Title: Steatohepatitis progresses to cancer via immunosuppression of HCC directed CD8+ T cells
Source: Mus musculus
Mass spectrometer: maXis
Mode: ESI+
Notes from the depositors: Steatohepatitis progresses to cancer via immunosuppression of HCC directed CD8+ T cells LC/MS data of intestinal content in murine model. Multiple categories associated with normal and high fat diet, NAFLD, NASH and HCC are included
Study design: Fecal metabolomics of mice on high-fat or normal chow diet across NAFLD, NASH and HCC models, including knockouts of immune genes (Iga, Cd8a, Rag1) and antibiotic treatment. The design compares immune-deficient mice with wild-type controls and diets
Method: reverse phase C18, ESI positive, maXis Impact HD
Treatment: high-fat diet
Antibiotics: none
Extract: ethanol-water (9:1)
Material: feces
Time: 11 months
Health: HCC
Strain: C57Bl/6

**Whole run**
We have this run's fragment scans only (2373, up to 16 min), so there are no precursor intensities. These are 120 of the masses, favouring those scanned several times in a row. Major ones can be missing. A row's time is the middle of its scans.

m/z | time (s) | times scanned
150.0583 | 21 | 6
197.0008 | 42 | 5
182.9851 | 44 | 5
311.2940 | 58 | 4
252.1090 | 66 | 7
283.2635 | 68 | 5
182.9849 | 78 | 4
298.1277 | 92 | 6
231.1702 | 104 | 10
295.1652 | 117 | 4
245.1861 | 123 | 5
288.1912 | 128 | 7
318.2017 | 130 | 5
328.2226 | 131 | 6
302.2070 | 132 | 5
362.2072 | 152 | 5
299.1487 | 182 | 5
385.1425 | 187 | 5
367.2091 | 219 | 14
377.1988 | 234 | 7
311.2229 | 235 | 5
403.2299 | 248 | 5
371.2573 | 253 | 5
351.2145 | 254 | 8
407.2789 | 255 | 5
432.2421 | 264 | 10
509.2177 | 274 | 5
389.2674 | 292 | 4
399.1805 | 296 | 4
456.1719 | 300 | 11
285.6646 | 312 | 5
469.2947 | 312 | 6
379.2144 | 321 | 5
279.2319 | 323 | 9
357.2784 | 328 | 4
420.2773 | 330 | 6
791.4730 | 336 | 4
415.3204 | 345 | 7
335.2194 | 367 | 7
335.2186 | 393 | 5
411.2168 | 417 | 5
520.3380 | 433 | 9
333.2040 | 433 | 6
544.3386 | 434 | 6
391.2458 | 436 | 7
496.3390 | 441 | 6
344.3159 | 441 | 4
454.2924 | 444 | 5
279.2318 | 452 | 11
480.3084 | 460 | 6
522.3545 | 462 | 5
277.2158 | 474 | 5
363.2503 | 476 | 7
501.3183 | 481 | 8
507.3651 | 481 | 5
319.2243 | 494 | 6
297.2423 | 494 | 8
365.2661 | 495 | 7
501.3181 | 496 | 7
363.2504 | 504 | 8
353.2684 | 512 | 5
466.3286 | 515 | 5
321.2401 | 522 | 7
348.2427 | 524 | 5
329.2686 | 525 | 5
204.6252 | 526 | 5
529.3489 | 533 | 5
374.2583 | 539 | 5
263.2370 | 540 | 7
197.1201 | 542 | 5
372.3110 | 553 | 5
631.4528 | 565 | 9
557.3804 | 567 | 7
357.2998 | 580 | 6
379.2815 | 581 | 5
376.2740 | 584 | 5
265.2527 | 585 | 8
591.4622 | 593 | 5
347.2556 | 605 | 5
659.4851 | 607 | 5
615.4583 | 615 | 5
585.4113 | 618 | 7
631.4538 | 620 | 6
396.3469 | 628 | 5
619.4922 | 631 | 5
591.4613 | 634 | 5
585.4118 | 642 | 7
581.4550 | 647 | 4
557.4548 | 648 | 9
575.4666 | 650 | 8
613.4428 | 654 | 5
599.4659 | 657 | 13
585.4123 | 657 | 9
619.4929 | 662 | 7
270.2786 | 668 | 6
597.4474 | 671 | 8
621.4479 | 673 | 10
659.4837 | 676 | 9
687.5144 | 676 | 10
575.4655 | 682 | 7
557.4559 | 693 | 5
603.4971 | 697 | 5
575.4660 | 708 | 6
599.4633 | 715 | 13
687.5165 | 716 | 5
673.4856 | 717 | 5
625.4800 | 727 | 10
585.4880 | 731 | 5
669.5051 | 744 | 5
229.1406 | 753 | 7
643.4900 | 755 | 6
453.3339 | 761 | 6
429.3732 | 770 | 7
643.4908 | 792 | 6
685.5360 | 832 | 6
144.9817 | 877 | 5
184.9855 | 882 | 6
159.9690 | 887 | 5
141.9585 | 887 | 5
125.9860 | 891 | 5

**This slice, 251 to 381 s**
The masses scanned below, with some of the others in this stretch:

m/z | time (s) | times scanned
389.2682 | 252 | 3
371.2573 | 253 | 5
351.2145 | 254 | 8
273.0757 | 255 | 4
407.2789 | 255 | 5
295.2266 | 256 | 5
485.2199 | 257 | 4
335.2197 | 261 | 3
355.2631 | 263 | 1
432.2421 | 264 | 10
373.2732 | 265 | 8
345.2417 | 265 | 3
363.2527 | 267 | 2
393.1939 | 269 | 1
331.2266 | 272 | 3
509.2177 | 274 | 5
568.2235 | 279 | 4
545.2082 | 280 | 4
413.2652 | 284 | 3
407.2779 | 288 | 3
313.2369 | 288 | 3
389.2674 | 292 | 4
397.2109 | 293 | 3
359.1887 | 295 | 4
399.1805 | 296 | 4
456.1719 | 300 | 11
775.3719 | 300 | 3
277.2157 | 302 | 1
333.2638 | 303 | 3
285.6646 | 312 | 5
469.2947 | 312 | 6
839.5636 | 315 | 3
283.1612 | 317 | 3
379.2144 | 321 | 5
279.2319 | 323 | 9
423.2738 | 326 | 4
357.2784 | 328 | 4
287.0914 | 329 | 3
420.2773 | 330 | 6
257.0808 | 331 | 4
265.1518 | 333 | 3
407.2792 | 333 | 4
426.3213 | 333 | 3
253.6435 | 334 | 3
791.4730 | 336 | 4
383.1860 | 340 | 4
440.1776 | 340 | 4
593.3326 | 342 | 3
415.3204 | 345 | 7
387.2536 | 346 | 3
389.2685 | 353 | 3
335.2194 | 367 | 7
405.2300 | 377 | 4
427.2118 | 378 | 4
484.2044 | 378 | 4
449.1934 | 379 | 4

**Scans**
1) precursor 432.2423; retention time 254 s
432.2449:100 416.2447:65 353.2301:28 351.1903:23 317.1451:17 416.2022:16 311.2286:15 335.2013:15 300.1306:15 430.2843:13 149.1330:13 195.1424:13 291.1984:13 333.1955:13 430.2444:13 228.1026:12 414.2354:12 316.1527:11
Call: Formula: undetermined. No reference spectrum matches.

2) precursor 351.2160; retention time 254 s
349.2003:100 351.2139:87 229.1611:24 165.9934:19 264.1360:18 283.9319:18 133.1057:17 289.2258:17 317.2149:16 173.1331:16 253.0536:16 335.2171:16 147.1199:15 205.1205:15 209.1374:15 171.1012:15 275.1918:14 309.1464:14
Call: Fragments with one fitting formula: 171.1012 C9H15O3+. Formula: undetermined. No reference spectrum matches.

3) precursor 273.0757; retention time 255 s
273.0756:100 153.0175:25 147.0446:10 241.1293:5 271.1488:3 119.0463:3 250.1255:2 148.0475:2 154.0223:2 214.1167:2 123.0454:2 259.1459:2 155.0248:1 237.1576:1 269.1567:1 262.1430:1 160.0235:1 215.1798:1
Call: Assigned ions: 153.0175 C7H5O4+, 147.0446 C9H7O2+. [M+H]+ of C15H12O5; a weak lead is naringenin, O=C1CC(c2ccc(O)cc2)Oc2cc(O)cc(O)c21 or something close to it.
Ranked candidates for C15H12O5 [M+H]+: naringenin, O=C1CC(c2ccc(O)cc2)Oc2cc(O)cc(O)c21: 26%; Naringenin chalcone, O=C(C=Cc1ccc(O)cc1)c1c(O)cc(O)cc1O: 18%; O=C1C(=C2C=CC(O)C=C2)COc2cc(O)cc(O)c21: 4%; none of these: 52%

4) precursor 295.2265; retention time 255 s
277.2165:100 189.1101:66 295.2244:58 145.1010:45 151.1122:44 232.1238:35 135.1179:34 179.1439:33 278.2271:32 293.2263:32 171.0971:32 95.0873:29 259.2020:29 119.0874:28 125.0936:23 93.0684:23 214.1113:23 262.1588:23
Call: Losses from the precursor: H2O to 277.2165. Formula: undetermined. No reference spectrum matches.

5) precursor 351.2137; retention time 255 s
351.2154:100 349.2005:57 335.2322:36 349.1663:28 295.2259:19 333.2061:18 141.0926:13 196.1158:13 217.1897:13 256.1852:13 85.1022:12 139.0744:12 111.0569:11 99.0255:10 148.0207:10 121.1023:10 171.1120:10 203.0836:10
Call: Best ion formula, uncertain: C18H32NaO5+. This spectrum alone may not be enough to confirm it.

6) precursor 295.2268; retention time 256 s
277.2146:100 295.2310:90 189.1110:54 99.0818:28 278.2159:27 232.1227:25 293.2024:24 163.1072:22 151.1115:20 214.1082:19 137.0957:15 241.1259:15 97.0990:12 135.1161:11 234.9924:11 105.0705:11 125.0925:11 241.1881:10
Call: Fragments with one fitting formula: 151.1115 C10H15O+, 137.0957 C9H13O+. Formula: undetermined. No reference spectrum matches.

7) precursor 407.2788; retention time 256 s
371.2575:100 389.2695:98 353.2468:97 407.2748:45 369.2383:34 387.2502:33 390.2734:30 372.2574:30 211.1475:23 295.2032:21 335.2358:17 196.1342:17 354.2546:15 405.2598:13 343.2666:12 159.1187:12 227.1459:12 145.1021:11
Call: Losses from the precursor: 2 H2O to 371.2575, 3 H2O to 353.2468. Composition C24H39O5+; not identified further. This scan alone may not settle the call.

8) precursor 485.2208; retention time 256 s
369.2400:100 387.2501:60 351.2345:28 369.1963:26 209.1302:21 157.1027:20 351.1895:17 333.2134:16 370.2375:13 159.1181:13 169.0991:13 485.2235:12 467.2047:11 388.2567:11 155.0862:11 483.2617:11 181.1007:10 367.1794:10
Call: Best ion formula, uncertain: C24H37O8S+.

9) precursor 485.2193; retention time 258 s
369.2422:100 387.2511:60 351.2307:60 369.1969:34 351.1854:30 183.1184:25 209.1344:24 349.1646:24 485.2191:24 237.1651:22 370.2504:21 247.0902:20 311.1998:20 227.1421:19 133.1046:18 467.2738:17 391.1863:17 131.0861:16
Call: Peaks explained: 349.1646 C19H25O6+, 311.1998 C21H27O2+. Best ion formula, uncertain: C24H37O8S+.

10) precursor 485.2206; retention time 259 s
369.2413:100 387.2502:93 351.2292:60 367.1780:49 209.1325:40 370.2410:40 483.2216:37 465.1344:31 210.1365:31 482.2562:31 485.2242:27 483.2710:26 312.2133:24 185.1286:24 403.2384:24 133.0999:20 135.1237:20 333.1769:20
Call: Best ion formula, uncertain: C24H37O8S+. This scan alone may not settle the call. Some main peaks are unassigned, so the spectrum may be mixed.

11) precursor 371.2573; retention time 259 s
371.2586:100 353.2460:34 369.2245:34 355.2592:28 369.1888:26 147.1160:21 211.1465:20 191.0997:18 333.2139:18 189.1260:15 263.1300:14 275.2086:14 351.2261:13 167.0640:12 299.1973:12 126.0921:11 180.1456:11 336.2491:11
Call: Losses from the precursor: H2O to 353.2460. Composition C24H35O3+; not identified further. This scan alone may not settle the call. Some main peaks are unassigned, so the spectrum may be mixed.

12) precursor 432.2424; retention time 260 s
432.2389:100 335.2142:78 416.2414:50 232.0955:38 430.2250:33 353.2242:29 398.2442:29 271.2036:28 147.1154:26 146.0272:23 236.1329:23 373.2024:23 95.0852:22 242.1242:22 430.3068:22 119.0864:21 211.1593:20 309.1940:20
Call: Fragments with one fitting formula: 95.0852 C7H11+. Formula: undetermined. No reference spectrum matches.

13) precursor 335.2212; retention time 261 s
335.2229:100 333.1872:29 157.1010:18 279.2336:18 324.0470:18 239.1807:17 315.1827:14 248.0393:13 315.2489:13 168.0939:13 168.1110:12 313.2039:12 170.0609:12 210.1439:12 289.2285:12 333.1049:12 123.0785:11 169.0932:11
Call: Best ion formula, uncertain: C20H31O4+. Some main peaks are unassigned, so the spectrum may be mixed.

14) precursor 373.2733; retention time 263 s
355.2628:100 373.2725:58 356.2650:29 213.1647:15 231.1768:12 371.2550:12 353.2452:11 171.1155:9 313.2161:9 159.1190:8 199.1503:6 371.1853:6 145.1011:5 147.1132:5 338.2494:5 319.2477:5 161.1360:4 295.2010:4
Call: Losses from the precursor: H2O to 355.2628. Fragments: 355.2628 C24H35O2+, 313.2161 C21H29O2+, 145.1011 C11H13+. C24H37O3+; most likely C24H36O3 as [M+H]+. No structure assigned.

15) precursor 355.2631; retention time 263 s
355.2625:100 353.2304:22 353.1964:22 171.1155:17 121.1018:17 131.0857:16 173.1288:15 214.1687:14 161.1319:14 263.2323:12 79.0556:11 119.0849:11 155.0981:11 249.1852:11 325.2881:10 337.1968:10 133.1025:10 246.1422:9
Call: Peaks explained: 161.1319 C12H17+, 131.0857 C10H11+, 121.1018 C9H13+, 119.0849 C9H11+. Best ion formula, uncertain: C24H35O2+.

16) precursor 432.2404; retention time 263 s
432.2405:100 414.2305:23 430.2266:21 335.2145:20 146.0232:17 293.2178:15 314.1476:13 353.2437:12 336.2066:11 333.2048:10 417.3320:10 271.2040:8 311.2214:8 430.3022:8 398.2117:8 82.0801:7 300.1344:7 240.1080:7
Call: Losses from the precursor: H2O to 414.2305. Formula: undetermined. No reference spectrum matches.

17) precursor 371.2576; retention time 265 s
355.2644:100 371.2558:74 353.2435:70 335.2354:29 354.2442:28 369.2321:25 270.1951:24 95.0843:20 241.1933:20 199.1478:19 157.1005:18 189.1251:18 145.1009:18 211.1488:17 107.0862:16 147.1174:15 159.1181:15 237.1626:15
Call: Losses from the precursor: 2 H2O to 335.2354. Fragments: 199.1478 C15H19+, 157.1005 C12H13+. Composition C24H35O3+; not identified further.

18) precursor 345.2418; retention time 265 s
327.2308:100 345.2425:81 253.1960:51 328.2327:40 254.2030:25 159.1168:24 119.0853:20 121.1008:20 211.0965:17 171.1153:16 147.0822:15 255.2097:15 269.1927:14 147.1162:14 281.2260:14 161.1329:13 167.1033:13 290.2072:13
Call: Losses from the precursor: H2O to 327.2308, CH2O2 + H2O to 281.2260. Fragment formulas: 327.2308 C22H31O2+, 255.2097 C19H27+, 159.1168 C12H15+, 147.1162 C11H15+, 121.1008 C9H13+, 119.0853 C9H11+. Composition C22H33O3+; not identified further.

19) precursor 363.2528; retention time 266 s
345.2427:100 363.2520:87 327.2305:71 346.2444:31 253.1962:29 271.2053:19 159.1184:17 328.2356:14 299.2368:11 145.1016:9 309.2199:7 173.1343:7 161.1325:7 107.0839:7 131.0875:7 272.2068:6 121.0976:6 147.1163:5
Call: Losses from the precursor: H2O to 345.2427, 2 H2O to 327.2305, CH2O2 + H2O to 299.2368. Composition C22H35O4+; not identified further. This scan alone may not settle the call.

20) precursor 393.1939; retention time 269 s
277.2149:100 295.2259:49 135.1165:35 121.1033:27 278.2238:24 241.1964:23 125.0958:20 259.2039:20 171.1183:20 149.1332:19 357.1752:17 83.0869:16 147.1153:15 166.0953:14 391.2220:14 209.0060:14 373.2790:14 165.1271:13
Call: Fragments with one fitting formula: 165.1271 C11H17O+, 135.1165 C10H15+, 125.0958 C8H13O+. Formula: undetermined. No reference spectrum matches.

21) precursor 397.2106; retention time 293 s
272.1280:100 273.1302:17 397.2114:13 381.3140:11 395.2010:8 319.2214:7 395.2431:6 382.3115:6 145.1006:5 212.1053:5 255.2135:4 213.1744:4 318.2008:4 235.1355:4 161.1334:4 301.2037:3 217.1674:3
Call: C23H29N2O4+; most likely C23H28N2O4 as [M+H]+. No structure assigned. This scan alone may not settle the call.

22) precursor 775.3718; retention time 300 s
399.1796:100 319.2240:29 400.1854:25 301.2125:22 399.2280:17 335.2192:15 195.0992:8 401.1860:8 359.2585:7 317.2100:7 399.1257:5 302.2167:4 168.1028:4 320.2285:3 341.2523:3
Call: Best ion formula, uncertain: C42H58Cl2N4NaO4+. Another ion of the same compound would help confirm this.

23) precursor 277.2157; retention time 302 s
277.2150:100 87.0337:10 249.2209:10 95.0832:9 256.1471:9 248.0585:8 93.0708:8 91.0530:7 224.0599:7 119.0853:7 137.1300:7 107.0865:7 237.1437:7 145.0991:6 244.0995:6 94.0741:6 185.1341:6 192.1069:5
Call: Losses from the precursor: CO to 249.2209. Best ion formula, uncertain: C18H29O2+. Another ion of the same compound would help confirm this.

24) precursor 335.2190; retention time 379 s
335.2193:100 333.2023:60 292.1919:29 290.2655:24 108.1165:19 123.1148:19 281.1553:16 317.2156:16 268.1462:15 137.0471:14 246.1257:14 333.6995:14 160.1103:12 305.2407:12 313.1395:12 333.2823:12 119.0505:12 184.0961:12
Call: Best ion formula, uncertain: C18H32NaO4+.

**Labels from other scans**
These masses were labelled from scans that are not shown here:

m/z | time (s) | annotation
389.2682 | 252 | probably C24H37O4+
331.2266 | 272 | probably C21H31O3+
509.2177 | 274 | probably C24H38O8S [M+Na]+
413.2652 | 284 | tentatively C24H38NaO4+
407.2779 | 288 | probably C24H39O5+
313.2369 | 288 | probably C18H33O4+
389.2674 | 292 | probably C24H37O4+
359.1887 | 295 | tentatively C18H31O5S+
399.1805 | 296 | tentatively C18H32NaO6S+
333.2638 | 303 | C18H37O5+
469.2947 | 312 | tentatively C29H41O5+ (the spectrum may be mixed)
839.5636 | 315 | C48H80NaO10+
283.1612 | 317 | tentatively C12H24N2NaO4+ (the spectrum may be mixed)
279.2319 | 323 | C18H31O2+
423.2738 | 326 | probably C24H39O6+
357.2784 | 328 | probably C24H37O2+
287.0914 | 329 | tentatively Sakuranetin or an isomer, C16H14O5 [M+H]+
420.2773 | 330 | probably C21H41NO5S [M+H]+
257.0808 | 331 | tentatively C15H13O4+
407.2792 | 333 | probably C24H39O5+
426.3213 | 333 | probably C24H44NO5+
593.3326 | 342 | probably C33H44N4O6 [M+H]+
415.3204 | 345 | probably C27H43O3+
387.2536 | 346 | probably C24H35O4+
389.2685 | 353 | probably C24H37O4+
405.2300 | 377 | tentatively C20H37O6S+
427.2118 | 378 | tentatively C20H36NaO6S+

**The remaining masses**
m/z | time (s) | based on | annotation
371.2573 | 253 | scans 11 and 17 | probably C24H35O3+ (the spectrum may be mixed)
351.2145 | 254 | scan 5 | tentatively C18H32NaO5+
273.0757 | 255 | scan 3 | tentatively naringenin or an isomer, C15H12O5 [M+H]+
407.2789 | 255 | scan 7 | probably C24H39O5+
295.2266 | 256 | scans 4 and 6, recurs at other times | not assigned (perhaps background, or a peak's tail)
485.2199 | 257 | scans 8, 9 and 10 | tentatively C24H37O8S+
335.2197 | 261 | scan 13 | tentatively C20H31O4+ (the spectrum may be mixed)
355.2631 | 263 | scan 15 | tentatively C24H35O2+
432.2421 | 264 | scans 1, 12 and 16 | not assigned
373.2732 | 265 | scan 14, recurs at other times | probably C24H36O3 [M+H]+ (perhaps background, or a peak's tail)
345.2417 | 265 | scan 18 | probably C22H33O3+
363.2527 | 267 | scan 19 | probably C22H35O4+
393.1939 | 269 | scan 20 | not assigned
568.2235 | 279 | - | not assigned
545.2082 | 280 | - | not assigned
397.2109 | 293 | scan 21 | probably C23H28N2O4 [M+H]+
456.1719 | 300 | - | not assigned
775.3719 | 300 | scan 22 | tentatively C42H58Cl2N4NaO4+
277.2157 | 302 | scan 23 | tentatively C18H29O2+
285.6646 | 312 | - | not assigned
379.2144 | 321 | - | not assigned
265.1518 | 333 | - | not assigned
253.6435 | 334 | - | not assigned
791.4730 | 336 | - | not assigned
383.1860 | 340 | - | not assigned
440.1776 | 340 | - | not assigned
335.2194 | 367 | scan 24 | tentatively C18H32NaO4+
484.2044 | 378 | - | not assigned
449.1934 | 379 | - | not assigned